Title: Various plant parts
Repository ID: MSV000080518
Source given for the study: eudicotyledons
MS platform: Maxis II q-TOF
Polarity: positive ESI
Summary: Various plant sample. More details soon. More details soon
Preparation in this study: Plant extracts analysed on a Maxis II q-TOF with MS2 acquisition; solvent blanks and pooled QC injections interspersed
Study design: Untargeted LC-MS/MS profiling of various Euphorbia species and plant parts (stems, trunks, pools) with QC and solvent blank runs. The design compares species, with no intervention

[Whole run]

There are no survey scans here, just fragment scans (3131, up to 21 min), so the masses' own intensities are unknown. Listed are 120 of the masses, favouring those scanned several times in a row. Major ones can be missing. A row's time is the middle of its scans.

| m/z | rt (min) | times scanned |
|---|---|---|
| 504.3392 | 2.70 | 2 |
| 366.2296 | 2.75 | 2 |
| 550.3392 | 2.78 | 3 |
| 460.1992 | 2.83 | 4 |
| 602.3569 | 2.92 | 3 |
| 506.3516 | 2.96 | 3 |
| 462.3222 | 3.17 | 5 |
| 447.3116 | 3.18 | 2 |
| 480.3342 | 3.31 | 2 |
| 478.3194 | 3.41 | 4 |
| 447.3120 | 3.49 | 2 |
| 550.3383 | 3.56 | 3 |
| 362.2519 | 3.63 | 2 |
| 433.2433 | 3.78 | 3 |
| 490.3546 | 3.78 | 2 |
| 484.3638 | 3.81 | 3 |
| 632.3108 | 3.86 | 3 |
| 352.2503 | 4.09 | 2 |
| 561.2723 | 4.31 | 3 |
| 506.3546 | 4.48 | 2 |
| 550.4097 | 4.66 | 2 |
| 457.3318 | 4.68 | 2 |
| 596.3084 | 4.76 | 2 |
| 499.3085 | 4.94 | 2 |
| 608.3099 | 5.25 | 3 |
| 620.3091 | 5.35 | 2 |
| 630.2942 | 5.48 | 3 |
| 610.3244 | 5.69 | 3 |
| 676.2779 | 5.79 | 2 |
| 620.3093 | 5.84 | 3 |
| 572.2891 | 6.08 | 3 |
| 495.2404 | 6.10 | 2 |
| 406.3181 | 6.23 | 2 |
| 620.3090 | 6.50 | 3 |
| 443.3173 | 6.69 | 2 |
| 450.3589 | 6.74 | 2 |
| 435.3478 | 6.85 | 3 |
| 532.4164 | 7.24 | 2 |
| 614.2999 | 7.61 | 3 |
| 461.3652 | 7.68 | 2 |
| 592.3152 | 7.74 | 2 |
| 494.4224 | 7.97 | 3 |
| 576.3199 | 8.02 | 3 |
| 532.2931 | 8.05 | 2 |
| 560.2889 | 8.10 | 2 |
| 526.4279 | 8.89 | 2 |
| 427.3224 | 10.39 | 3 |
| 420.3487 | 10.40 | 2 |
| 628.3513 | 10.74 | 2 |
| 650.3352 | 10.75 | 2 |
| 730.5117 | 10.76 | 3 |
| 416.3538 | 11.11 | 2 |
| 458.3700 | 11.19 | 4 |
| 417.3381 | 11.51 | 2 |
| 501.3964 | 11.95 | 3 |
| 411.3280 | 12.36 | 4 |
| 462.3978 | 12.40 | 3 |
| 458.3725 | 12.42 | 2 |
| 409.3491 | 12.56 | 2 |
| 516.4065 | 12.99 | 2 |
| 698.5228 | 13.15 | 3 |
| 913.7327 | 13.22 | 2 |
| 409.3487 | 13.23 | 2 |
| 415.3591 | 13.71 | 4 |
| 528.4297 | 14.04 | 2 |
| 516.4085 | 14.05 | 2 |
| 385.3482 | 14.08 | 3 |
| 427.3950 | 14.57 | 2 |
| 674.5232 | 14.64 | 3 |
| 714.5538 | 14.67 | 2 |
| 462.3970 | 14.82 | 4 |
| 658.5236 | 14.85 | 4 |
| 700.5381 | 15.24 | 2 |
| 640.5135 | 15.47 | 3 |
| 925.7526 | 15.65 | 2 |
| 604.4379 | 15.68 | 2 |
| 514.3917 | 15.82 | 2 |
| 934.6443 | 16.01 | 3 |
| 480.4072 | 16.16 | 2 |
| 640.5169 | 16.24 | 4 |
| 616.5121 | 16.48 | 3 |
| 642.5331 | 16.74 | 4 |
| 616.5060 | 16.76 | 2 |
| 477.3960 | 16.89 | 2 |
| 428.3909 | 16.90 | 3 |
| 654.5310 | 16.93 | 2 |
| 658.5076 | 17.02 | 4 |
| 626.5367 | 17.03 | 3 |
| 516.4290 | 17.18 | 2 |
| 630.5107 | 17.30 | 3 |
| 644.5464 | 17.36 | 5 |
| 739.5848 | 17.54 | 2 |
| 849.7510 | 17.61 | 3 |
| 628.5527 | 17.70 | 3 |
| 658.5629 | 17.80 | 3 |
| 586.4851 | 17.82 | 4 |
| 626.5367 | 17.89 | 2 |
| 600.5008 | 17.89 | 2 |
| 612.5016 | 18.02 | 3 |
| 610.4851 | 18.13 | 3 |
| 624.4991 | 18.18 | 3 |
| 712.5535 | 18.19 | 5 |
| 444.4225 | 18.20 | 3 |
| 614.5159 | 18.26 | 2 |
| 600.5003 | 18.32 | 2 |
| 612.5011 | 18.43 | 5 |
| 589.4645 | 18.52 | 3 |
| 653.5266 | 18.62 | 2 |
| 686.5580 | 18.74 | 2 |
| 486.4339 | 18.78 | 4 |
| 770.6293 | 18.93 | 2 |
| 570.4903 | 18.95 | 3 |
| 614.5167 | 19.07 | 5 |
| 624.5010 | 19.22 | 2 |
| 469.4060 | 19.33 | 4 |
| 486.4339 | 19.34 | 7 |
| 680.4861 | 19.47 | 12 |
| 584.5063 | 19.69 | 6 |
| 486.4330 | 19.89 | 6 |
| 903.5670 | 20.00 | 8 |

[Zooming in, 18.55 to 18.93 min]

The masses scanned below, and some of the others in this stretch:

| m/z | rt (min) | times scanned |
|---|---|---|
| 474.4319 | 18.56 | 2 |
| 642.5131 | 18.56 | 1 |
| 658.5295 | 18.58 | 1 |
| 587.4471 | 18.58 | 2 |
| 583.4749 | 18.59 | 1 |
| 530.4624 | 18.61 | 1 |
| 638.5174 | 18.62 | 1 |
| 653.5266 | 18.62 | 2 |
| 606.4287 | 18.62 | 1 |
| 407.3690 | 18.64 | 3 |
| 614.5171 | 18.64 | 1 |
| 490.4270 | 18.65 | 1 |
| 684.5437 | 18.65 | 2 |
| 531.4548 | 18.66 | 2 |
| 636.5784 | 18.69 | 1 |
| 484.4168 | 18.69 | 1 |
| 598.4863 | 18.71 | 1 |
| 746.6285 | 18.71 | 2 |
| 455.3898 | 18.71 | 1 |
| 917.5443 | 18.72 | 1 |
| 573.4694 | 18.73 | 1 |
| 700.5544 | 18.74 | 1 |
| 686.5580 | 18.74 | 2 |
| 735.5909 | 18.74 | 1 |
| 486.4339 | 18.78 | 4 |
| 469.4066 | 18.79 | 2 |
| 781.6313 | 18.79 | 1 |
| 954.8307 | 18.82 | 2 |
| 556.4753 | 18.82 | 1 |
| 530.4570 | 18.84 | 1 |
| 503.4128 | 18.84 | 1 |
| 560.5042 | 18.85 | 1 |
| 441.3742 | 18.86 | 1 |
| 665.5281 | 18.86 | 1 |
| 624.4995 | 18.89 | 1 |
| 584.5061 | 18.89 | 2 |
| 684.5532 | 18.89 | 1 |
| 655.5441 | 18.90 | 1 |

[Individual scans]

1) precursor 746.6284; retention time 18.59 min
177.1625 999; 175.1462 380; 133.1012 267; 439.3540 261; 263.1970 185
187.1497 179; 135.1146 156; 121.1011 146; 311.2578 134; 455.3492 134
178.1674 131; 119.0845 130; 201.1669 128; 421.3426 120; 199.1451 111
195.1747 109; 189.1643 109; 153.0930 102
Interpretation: Best ion formula, uncertain: C46H84NO6+. A better scan would help confirm this.

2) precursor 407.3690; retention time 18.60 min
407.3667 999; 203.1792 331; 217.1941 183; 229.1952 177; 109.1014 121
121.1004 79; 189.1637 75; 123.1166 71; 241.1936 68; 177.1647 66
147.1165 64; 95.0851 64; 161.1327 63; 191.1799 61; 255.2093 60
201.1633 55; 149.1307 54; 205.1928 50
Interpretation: The ion is C30H47+.
Candidates for C30H50O2 [M+H-2H2O]+, with the chance of each: Betulin, C=C(C)C1CCC2(CO)CCC3(C)C(CCC4C5(C)CCC(O)C(C)(C)C5CCC43C)C12 (13%); not listed (87%)
Fragment ions: 95.0851 C7H11+; 109.1014 C8H13+; 147.1165 C11H15+; 177.1647 C13H21+; 201.1633 C15H21+; 217.1941 C16H25+ (loss of C14H22); 229.1952 C17H25+ (loss of C13H22); 255.2093 C19H27+ (loss of C11H20); 407.3667 precursor

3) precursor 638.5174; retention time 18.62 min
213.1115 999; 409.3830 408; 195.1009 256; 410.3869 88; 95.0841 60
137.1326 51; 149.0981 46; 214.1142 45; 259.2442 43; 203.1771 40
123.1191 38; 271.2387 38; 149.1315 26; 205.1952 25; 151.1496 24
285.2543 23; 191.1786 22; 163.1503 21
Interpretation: Ion C41H68NO4+, likely [M+NH4]+ of C41H64O4; structure open.
Fragment ions: 137.1326 C10H17+; 195.1009 C11H15O3+; 213.1115 C11H17O4+; 409.3830 C30H49+

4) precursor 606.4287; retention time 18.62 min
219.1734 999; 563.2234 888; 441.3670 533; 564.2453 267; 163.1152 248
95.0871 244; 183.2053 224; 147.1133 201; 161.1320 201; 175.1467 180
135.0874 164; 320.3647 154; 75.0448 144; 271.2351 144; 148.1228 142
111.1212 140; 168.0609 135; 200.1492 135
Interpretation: Low-mass fragments fit 75.0448 C3H7O2+. No formula scored well. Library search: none.

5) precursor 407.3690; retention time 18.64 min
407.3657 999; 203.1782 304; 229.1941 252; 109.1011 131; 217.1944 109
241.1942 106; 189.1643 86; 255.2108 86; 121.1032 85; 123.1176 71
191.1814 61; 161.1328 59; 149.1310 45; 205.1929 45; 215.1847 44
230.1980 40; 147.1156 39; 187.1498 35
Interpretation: The ion is C30H47+.
Candidates for C30H50O2 [M+H-2H2O]+, with the chance of each: Betulin, C=C(C)C1CCC2(CO)CCC3(C)C(CCC4C5(C)CCC(O)C(C)(C)C5CCC43C)C12 (13%); not listed (87%)
Fragment ions: 109.1011 C8H13+; 217.1944 C16H25+ (loss of C14H22); 229.1941 C17H25+ (loss of C13H22); 241.1942 C18H25+ (loss of C12H22); 255.2108 C19H27+ (loss of C11H20); 407.3657 precursor

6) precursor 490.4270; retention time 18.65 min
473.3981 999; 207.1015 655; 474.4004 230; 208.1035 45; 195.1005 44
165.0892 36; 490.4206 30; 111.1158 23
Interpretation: [M+NH4]+ of C31H52O3; probably alpha-TOCHOPHERYL ACETATE, CC(=O)Oc1c(C)c(C)c2c(c1C)CCC(C)(CCCC(C)CCCC(C)CCCC(C)C)O2 or a near isomer. Class: Prenol lipids.
Fragment ions: 195.1005 C11H15O3+; 207.1015 C12H15O3+; 473.3981 C31H53O3+ (loss of NH3); 490.4206 precursor

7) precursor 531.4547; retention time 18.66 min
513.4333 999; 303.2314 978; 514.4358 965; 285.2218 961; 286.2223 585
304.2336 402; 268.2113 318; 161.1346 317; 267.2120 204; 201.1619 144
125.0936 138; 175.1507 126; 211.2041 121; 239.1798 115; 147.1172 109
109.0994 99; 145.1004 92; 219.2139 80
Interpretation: The ion is C33H59N2O3+. This ion alone may not settle the call.

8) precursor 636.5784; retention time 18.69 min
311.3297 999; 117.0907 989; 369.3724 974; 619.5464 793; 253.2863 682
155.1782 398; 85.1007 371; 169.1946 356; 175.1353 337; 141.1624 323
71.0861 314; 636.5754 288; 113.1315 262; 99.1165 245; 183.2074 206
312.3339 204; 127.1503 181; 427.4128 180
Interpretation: Best ion formula, uncertain: C43H74NO2+. A better scan would help confirm this.
Fragment ions: 71.0861 C5H11+; 85.1007 C6H13+; 99.1165 C7H15+; 113.1315 C8H17+; 117.0907 C6H13O2+; 169.1946 C12H25+; 311.3297 C21H43O+; 369.3724 C24H49O2+; 619.5464 C43H71O2+ (loss of NH3); 636.5754 precursor

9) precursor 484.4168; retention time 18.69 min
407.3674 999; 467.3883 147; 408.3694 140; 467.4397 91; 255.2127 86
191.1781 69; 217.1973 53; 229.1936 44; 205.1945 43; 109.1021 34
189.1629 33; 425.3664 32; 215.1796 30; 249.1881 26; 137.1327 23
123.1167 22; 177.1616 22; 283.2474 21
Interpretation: The ion is C32H54NO2+. Class: Prenol lipids.
Fragment ions: 205.1945 C15H25+; 229.1936 C17H25+; 407.3674 C30H47+ (loss of C2H7NO2); 467.3883 C32H51O2+ (loss of NH3)

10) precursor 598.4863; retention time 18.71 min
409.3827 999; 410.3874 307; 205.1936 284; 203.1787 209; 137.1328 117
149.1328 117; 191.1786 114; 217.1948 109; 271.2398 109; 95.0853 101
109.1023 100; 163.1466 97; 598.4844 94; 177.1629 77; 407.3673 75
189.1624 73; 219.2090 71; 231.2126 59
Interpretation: Ion C38H64NO4+, likely [M+NH4]+ of C38H60O4; structure open. Class: Prenol lipids.
Fragment ions: 95.0853 C7H11+; 137.1328 C10H17+; 177.1629 C13H21+; 217.1948 C16H25+; 407.3673 C30H47+ (loss of C8H17NO4); 409.3827 C30H49+ (loss of C8H15NO4); 598.4844 precursor

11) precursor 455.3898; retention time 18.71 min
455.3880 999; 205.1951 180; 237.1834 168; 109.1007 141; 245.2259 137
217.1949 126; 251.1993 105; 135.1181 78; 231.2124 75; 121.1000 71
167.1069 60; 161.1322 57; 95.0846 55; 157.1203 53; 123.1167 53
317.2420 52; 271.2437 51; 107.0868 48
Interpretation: The ion is C31H51O2+.
Fragment ions: 95.0846 C7H11+; 109.1007 C8H13+; 167.1069 C10H15O2+; 205.1951 C15H25+; 217.1949 C16H25+; 245.2259 C18H29+; 251.1993 C16H27O2+; 455.3880 precursor

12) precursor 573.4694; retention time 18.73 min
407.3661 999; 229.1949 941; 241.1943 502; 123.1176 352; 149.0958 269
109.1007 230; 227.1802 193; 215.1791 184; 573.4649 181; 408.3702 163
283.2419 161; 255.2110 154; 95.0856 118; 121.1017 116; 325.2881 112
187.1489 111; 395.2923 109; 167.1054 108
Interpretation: The ion is C40H61O2+.
Fragment ions: 95.0856 C7H11+; 109.1007 C8H13+; 149.0958 C10H13O+; 187.1489 C14H19+; 215.1791 C16H23+; 227.1802 C17H23+; 229.1949 C17H25+; 241.1943 C18H25+; 255.2110 C19H27+; 283.2419 C21H31+; 325.2881 C24H37+; 395.2923 C27H39O2+ (loss of C13H22); 407.3661 C30H47+ (loss of C10H14O2); 573.4649 precursor

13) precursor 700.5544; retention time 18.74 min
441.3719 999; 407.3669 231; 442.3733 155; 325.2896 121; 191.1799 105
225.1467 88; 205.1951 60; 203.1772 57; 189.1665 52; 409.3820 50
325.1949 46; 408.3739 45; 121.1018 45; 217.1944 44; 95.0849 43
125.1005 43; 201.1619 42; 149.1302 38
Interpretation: Ion C43H74NO6+, likely [M+NH4]+ of C43H70O6; structure open. Class: Prenol lipids.
Fragment ions: 95.0849 C7H11+; 205.1951 C15H25+; 217.1944 C16H25+; 325.1949 C25H25+; 325.2896 C24H37+; 407.3669 C30H47+; 409.3820 C30H49+; 441.3719 C30H49O2+

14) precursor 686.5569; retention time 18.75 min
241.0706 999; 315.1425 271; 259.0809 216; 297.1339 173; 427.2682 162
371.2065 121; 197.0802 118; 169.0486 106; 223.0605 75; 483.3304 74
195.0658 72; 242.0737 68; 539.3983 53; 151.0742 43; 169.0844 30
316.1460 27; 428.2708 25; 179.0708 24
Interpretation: Best ion formula, uncertain: C39H76NO8+.
Fragment ions: 169.0486 C8H9O4+; 195.0658 C10H11O4+; 197.0802 C10H13O4+; 223.0605 C11H11O5+; 241.0706 C11H13O6+; 259.0809 C11H15O7+; 297.1339 C15H21O6+; 315.1425 C15H23O7+; 371.2065 C19H31O7+

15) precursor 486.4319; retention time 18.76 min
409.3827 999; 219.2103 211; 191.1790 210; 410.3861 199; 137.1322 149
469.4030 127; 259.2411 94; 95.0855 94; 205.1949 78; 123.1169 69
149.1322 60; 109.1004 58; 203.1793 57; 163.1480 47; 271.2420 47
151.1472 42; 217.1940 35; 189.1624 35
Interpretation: The ion is C32H56NO2+. Class: Prenol lipids.
Fragment ions: 95.0855 C7H11+; 109.1004 C8H13+; 137.1322 C10H17+; 151.1472 C11H19+; 205.1949 C15H25+; 219.2103 C16H27+; 259.2411 C19H31+; 271.2420 C20H31+; 409.3827 C30H49+ (loss of C2H7NO2); 469.4030 C32H53O2+ (loss of NH3)

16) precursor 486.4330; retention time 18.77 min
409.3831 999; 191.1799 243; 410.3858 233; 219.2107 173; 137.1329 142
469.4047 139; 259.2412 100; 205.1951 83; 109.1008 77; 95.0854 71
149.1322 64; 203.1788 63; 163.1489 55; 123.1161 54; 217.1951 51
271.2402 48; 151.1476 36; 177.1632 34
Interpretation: The ion is C32H56NO2+. Class: Prenol lipids.
Fragment ions: 95.0854 C7H11+; 109.1008 C8H13+; 137.1329 C10H17+; 205.1951 C15H25+; 217.1951 C16H25+; 219.2107 C16H27+; 259.2412 C19H31+; 409.3831 C30H49+ (loss of C2H7NO2); 469.4047 C32H53O2+ (loss of NH3)

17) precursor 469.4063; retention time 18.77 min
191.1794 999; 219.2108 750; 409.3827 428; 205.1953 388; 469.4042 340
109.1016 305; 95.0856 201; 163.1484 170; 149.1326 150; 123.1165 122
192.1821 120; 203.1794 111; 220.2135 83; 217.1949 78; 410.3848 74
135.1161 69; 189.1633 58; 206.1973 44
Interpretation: The ion is C32H53O2+. Class: Prenol lipids.
Fragment ions: 95.0856 C7H11+; 109.1016 C8H13+; 205.1953 C15H25+; 217.1949 C16H25+; 219.2108 C16H27+; 409.3827 C30H49+ (loss of C2H4O2); 469.4042 precursor

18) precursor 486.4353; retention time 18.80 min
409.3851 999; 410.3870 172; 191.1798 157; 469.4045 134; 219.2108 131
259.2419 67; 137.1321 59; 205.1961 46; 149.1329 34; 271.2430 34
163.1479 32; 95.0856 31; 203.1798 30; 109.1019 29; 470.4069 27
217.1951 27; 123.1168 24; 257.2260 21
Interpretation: Ion C32H56NO2+, likely [M+NH4]+ of C32H52O2; structure open. Class: Prenol lipids.
Candidates for C32H52O2 [M+NH4]+, with the chance of each: lupeol acetate, C=C(C)C1CCC2(C)CCC3(C)C(CCC4C5(C)CCC(OC(C)=O)C(C)(C)C5CCC43C)C12 (19%); taraxasterol acetate, C=C1CCC2(C)CCC3(C)C(CCC4C5(C)CCC(OC(C)=O)C(C)(C)C5CCC43C)C2C1C (12%); Germanicol acetate, CC(=O)OC1CCC2(C)C(CCC3(C)C2CCC2C4=CC(C)(C)CCC4(C)CCC23C)C1(C)C (9%); not listed (60%)
Fragment ions: 137.1321 C10H17+; 205.1961 C15H25+; 219.2108 C16H27+; 259.2419 C19H31+; 409.3851 C30H49+ (loss of C2H7NO2); 469.4045 C32H53O2+ (loss of NH3)

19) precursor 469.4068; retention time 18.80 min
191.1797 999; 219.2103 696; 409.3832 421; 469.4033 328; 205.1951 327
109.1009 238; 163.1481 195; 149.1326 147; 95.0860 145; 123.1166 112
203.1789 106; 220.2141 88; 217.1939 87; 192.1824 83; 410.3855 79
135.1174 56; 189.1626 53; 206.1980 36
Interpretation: Comes out with scan 18, and together they fit one molecule, C32H52O2, as [M+NH4]+ there and [M+H]+ here. So this ion is probably C32H53O2+.
Fragment ions: 95.0860 C7H11+; 109.1009 C8H13+; 205.1951 C15H25+; 217.1939 C16H25+; 219.2103 C16H27+; 409.3832 C30H49+ (loss of C2H4O2); 469.4033 precursor

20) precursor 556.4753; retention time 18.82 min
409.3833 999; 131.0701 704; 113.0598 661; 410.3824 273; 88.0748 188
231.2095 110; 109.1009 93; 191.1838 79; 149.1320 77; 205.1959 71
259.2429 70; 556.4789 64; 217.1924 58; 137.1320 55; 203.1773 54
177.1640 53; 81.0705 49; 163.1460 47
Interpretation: Ranked ion formulas (unconfirmed): C36H62NO3+, score 0.81. The first would be C36H61NO3 as [M+H]+. Under C36H62NO3+: assigned ions: 409.3833 C30H49+, 259.2429 C19H31+, 231.2095 C17H27+, 205.1959 C15H25+, 177.1640 C13H21+, 137.1320 C10H17+, 131.0701 C6H11O3+, 113.0598 C6H9O2+, 109.1009 C8H13+, 88.0748 C4H10NO+, 81.0705 C6H9+. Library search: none.

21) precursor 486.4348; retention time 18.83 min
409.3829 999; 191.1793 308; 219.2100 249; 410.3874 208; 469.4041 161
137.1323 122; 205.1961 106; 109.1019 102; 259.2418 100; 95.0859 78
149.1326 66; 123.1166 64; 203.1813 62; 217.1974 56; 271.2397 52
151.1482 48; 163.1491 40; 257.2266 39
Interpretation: Ion C32H56NO2+, likely [M+NH4]+ of C32H52O2; structure open. Class: Prenol lipids.
Candidates for C32H52O2 [M+NH4]+, with the chance of each: lupeol acetate, C=C(C)C1CCC2(C)CCC3(C)C(CCC4C5(C)CCC(OC(C)=O)C(C)(C)C5CCC43C)C12 (19%); taraxasterol acetate, C=C1CCC2(C)CCC3(C)C(CCC4C5(C)CCC(OC(C)=O)C(C)(C)C5CCC43C)C2C1C (12%); Germanicol acetate, CC(=O)OC1CCC2(C)C(CCC3(C)C2CCC2C4=CC(C)(C)CCC4(C)CCC23C)C1(C)C (9%); not listed (60%)
Fragment ions: 95.0859 C7H11+; 109.1019 C8H13+; 137.1323 C10H17+; 151.1482 C11H19+; 205.1961 C15H25+; 219.2100 C16H27+; 259.2418 C19H31+; 409.3829 C30H49+ (loss of C2H7NO2); 469.4041 C32H53O2+ (loss of NH3)

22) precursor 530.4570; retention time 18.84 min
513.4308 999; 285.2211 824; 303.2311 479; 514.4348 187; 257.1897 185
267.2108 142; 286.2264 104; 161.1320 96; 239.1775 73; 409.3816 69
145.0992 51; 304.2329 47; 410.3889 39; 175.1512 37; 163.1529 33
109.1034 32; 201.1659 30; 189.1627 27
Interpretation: Ranked ion formulas (unconfirmed): C34H60NO3+, score 0.72. Under C34H60NO3+: assigned ions: 513.4308 C34H57O3+, 409.3816 C30H49+, 303.2311 C20H31O2+, 285.2211 C20H29O+, 267.2108 C20H27+, 257.1897 C18H25O+. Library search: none.

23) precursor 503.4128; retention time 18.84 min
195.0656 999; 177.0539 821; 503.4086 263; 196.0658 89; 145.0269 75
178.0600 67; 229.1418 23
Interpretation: The ion is C32H55O4+. Class: Cinnamic acids and derivatives.
Fragment ions: 177.0539 C10H9O3+; 195.0656 C10H11O4+; 503.4086 precursor

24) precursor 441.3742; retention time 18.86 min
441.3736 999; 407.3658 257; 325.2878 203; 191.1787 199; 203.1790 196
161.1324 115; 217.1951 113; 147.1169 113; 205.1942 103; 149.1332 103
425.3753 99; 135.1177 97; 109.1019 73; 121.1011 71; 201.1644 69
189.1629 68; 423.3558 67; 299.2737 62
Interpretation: The ion is C30H49O2+. Class: Prenol lipids.
Fragment ions: 109.1019 C8H13+; 147.1169 C11H15+; 201.1644 C15H21+; 205.1942 C15H25+; 217.1951 C16H25+; 299.2737 C22H35+ (loss of C8H14O2); 325.2878 C24H37+ (loss of C6H12O2); 441.3736 precursor

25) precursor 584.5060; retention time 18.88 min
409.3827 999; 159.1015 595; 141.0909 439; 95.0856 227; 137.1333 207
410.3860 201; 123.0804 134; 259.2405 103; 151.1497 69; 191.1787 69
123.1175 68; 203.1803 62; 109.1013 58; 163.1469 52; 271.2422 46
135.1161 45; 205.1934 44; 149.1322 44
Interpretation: Ion C38H66NO3+, likely [M+NH4]+ of C38H62O3; structure open. Class: Prenol lipids.
Fragment ions: 95.0856 C7H11+; 109.1013 C8H13+; 123.0804 C8H11O+; 137.1333 C10H17+; 141.0909 C8H13O2+; 159.1015 C8H15O3+; 259.2405 C19H31+; 271.2422 C20H31+; 409.3827 C30H49+ (loss of C8H17NO3)

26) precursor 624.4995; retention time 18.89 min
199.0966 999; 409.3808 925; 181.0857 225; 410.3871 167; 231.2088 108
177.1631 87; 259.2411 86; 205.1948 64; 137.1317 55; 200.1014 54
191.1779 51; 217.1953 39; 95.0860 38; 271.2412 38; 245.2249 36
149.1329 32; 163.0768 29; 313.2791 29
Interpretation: Ion C40H66NO4+, likely [M+NH4]+ of C40H62O4; structure open.
Fragment ions: 137.1317 C10H17+; 177.1631 C13H21+; 181.0857 C10H13O3+; 199.0966 C10H15O4+; 205.1948 C15H25+; 259.2411 C19H31+; 409.3808 C30H49+

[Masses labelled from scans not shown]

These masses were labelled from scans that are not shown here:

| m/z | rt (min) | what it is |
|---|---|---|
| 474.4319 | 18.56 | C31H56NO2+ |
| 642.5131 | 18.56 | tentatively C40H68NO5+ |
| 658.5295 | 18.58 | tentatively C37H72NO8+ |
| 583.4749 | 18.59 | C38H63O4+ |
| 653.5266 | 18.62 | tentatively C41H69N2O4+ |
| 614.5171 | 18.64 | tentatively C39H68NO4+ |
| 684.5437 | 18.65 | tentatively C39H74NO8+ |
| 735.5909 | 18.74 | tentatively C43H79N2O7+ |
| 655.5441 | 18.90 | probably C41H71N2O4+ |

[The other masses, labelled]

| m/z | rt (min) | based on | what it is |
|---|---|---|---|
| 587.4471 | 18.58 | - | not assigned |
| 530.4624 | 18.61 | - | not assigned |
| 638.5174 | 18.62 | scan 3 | probably C41H64O4 [M+NH4]+ |
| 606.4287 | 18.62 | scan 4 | not assigned |
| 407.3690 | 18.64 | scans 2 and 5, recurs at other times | C30H47+ (perhaps background, or a peak's tail) |
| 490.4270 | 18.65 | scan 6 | likely alpha-TOCHOPHERYL ACETATE or an isomer, C31H52O3 [M+NH4]+ |
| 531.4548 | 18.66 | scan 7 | probably C33H59N2O3+ |
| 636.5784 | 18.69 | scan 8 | tentatively C43H74NO2+ |
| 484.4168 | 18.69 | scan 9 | C32H54NO2+ |
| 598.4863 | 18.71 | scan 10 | probably C38H60O4 [M+NH4]+ |
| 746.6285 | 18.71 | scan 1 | tentatively C46H84NO6+ |
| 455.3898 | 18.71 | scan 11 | C31H51O2+ |
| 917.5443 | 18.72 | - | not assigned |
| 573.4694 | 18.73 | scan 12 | C40H61O2+ |
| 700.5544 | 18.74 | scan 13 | probably C43H70O6 [M+NH4]+ |
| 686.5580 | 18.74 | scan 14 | tentatively C39H76NO8+ |
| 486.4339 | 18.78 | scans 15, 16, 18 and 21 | probably C32H52O2 [M+NH4]+ |
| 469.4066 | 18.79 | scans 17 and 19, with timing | probably [M+H]+ of the molecule that gives 486.4339 (C32H52O2) |
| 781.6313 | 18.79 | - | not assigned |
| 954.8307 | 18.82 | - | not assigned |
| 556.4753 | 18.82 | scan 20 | not assigned |
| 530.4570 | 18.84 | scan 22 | not assigned |
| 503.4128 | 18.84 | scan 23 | C32H55O4+ |
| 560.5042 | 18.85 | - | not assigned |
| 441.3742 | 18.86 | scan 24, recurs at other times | C30H49O2+ (perhaps background, or a peak's tail) |
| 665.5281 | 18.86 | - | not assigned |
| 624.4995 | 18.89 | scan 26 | probably C40H62O4 [M+NH4]+ |
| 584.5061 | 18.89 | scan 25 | probably C38H62O3 [M+NH4]+ |
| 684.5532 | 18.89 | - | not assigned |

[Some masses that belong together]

- At 18.78 min, 2 masses probably come from one molecule, C32H52O2: 486.4339 [M+NH4]+ and 469.4066 [M+H]+.